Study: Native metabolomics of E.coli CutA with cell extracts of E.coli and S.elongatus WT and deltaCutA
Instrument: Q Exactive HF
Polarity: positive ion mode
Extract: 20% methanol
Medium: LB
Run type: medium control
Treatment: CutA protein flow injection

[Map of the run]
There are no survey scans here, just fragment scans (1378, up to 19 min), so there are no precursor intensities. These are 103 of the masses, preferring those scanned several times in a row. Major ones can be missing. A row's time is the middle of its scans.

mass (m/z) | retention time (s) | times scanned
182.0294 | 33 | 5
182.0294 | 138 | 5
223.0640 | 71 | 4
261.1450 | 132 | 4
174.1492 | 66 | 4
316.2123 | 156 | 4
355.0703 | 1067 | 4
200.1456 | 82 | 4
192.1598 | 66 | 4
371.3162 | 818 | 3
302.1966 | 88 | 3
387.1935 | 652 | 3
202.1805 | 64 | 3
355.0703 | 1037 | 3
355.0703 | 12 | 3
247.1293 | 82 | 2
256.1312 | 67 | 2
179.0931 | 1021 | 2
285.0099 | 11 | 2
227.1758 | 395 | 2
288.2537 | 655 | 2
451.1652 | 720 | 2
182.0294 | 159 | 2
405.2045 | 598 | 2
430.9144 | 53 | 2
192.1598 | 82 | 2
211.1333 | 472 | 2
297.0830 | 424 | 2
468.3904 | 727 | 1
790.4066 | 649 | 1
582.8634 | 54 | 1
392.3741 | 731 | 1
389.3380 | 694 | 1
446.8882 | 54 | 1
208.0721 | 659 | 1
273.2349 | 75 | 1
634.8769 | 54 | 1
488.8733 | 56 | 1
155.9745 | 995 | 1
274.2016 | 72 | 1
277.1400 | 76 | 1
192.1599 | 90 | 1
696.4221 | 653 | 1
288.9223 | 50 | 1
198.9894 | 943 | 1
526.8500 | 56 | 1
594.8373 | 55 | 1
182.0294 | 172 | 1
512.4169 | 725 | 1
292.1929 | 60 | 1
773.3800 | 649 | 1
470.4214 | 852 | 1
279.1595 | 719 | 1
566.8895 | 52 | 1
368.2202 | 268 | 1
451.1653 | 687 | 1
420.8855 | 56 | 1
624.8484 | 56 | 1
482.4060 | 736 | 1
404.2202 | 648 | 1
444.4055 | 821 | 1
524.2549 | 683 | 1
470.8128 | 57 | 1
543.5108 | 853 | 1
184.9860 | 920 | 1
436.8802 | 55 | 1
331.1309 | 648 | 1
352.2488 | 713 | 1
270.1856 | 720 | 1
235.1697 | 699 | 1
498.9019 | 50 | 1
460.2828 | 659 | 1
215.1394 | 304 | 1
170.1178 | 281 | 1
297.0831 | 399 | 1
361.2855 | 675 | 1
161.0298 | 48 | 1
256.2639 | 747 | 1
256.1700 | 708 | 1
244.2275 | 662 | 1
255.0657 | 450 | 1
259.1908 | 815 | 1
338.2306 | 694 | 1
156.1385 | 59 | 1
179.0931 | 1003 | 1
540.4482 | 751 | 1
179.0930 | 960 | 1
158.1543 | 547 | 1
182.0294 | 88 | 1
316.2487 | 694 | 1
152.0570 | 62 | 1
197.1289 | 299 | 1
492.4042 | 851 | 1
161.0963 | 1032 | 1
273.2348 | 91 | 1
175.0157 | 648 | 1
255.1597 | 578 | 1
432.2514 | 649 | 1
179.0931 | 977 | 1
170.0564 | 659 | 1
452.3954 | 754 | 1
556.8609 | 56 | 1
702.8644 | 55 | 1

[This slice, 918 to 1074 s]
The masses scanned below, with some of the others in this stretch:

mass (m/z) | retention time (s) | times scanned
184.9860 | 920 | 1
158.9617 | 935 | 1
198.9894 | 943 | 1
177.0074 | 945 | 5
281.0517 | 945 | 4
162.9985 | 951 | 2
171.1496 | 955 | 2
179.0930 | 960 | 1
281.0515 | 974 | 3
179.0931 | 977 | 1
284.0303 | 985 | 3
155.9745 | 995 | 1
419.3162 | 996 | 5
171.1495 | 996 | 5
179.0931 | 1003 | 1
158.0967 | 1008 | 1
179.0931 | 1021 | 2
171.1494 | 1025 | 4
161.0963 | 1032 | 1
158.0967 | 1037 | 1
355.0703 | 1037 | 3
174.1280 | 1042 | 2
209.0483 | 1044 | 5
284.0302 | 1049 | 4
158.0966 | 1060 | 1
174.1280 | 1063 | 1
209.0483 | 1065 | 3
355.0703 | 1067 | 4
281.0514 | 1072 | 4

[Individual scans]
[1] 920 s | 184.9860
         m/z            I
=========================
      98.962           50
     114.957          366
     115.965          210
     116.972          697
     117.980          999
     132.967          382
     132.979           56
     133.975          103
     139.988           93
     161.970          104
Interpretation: Reads as inorganic or metal-containing ion. (p = 0.80)

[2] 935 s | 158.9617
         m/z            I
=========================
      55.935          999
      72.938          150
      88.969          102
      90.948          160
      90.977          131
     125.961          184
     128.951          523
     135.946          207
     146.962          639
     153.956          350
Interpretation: Reads as salt cluster ion. (p = 0.80)

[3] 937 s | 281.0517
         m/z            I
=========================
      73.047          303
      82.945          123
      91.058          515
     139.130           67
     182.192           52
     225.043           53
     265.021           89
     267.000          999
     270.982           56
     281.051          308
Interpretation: Reads as siloxane background ion. (p = 0.95)

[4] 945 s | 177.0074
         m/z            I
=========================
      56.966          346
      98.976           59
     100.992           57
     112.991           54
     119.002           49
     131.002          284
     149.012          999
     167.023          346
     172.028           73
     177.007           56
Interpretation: Reads as calcium adduct ion (CaC4H9O5+). (p = 0.97)

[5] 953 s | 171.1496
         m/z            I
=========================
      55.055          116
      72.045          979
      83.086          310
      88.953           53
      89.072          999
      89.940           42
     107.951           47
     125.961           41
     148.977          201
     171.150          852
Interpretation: C9H19N2O+; most likely C9H18N2O as [M+H]+. No structure assigned. (p = 0.90).
Structure candidates for C9H18N2O [M+H]+, most likely first:
  3-Cyclohexyl-1,1-dimethylurea, CN(C)C(=O)NC1CCCCC1, p=28%
  none of these, p=72%
Annotated peaks:
  55.055 C4H7+
  72.045 C3H6NO+
  83.086 C6H11+
  89.072 C3H9N2O+
  171.150 C9H19N2O+ precursor

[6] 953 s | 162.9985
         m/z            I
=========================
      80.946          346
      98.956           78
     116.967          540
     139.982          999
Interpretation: Reads as inorganic or metal-containing ion. (p = 0.80)

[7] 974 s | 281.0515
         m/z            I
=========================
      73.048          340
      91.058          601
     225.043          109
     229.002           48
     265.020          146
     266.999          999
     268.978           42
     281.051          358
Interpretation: Reads as siloxane background ion. (p = 0.95)

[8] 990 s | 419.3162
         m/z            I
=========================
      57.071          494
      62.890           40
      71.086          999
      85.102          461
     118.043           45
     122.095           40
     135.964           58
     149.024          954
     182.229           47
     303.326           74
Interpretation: Fragments with one fitting formula: 149.024 C8H5O3+, 85.102 C6H13+, 71.086 C5H11+. Possible markers: 149.024 (phthalate). No formula scored well. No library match.

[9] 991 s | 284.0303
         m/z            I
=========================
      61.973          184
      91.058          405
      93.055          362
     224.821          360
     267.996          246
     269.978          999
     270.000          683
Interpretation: Reads as inorganic or metal-containing ion. A better scan would help confirm this. (p = 0.78)

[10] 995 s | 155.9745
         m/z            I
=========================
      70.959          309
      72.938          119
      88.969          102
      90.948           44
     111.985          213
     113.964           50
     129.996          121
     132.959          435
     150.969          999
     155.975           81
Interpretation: Reads as inorganic or metal-containing ion. (p = 0.80)

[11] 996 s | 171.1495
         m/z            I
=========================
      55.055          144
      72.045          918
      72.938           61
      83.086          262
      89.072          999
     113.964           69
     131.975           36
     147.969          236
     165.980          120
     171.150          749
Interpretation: C9H19N2O+; most likely C9H18N2O as [M+H]+. No structure assigned. (p = 0.88).
Structure candidates for C9H18N2O [M+H]+, most likely first:
  3-Cyclohexyl-1,1-dimethylurea, CN(C)C(=O)NC1CCCCC1, p=27%
  none of these, p=73%
Annotated peaks:
  55.055 C4H7+
  72.045 C3H6NO+
  83.086 C6H11+
  89.072 C3H9N2O+
  171.150 C9H19N2O+ precursor

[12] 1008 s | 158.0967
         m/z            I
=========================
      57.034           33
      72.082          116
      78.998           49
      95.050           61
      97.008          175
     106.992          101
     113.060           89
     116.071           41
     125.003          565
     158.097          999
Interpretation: No formula scored well. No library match.

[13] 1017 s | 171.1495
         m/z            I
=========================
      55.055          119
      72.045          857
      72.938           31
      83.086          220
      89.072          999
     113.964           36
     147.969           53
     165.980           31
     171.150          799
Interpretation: C9H19N2O+; most likely C9H18N2O as [M+H]+. No structure assigned. (p = 0.90).
Structure candidates for C9H18N2O [M+H]+, most likely first:
  3-Cyclohexyl-1,1-dimethylurea, CN(C)C(=O)NC1CCCCC1, p=28%
  none of these, p=72%
Annotated peaks:
  55.055 C4H7+
  72.045 C3H6NO+
  83.086 C6H11+
  89.072 C3H9N2O+
  171.150 C9H19N2O+ precursor

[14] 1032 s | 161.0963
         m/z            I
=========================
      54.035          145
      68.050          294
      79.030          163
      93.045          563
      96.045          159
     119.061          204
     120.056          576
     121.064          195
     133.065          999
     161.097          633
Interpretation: Best ion formula, uncertain: C11H13O+.

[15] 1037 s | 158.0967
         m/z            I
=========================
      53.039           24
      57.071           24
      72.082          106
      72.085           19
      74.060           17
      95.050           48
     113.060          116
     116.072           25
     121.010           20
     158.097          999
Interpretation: Best ion formula, uncertain: C11H12N+. May be an in-source fragment.

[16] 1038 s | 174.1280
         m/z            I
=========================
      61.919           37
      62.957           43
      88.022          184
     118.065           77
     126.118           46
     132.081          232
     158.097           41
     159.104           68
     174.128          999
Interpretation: Ion formula C12H16N+; adduct and structure open. A better scan would help confirm this.

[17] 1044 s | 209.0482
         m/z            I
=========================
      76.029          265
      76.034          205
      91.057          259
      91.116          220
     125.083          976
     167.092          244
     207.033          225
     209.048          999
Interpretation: Reads as siloxane background ion. A better scan would help confirm this. (p = 0.93)

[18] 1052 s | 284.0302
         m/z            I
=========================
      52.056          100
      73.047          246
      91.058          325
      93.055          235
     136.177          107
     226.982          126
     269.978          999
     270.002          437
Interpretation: Reads as inorganic or metal-containing ion. A better scan would help confirm this. (p = 0.78)

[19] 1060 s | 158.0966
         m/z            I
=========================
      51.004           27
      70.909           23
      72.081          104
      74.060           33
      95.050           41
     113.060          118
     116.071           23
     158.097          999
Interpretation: Best ion formula, uncertain: C11H12N+. May be an in-source fragment.

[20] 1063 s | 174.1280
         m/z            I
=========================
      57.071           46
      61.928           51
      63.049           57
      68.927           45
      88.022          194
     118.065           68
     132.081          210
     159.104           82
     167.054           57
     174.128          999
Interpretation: Likely 2,2,4-Trimethyl-1,2-dihydroquinoline, CC1=CC(C)(C)Nc2ccccc21 (C12H15N, [M+H]+). (p = 0.80).
Structure candidates for C12H15N [M+H]+, most likely first:
  2,2,4-Trimethyl-1,2-dihydroquinoline, CC1=CC(C)(C)Nc2ccccc21, p=80%
  none of these, p=20%
Annotated peaks:
  57.071 C4H9+
  118.065 C8H8N+
  132.081 C9H10N+
  159.104 C11H13N+•
  174.128 C12H16N+ precursor

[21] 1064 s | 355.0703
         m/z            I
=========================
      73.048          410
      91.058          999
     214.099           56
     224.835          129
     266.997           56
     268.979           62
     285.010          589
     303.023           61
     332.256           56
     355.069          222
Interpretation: Reads as siloxane background ion. (p = 0.95)

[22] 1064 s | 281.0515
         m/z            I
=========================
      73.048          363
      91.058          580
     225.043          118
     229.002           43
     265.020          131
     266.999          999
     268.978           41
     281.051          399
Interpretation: Reads as siloxane background ion. (p = 0.95)

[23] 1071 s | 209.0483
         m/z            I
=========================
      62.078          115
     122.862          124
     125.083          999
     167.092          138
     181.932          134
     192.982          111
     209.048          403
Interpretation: No formula scored well. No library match.

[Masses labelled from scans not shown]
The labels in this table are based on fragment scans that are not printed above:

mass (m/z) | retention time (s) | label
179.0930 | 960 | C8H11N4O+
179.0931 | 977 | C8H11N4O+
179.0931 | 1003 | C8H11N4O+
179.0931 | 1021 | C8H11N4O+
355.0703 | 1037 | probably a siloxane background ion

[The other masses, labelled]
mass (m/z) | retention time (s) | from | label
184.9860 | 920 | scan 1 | probably an inorganic or metal-containing ion
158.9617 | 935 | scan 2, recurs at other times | probably a salt cluster ion (perhaps background, or a peak's tail)
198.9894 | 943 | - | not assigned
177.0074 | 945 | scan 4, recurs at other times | probably a calcium adduct ion (perhaps background, or a peak's tail)
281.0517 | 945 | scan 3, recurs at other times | probably a siloxane background ion (perhaps background, or a peak's tail)
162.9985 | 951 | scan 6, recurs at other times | probably an inorganic or metal-containing ion (perhaps background, or a peak's tail)
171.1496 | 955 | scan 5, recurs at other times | probably C9H18N2O [M+H]+ (perhaps background, or a peak's tail)
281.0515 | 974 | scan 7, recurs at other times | probably a siloxane background ion (perhaps background, or a peak's tail)
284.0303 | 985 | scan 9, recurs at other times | probably an inorganic or metal-containing ion (perhaps background, or a peak's tail)
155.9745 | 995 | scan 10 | probably an inorganic or metal-containing ion
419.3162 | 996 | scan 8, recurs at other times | not assigned (perhaps background, or a peak's tail)
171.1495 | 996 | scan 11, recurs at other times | probably C9H18N2O [M+H]+ (perhaps background, or a peak's tail)
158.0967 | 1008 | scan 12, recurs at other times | not assigned (perhaps background, or a peak's tail)
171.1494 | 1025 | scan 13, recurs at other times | probably C9H18N2O [M+H]+ (perhaps background, or a peak's tail)
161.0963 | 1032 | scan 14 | tentatively C11H13O+
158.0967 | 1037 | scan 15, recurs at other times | tentatively C11H12N+ (perhaps background, or a peak's tail)
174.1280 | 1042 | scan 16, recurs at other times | probably C12H16N+ (perhaps background, or a peak's tail)
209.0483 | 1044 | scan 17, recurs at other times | probably a siloxane background ion (perhaps background, or a peak's tail)
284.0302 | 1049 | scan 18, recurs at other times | probably an inorganic or metal-containing ion (perhaps background, or a peak's tail)
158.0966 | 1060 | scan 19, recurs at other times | tentatively C11H12N+ (perhaps background, or a peak's tail)
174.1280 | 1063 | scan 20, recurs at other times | likely 2,2,4-Trimethyl-1,2-dihydroquinoline, C12H15N [M+H]+, usually a lab contaminant (perhaps background, or a peak's tail)
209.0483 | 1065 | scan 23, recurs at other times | not assigned (perhaps background, or a peak's tail)
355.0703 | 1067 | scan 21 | probably a siloxane background ion
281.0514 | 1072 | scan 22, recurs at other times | probably a siloxane background ion (perhaps background, or a peak's tail)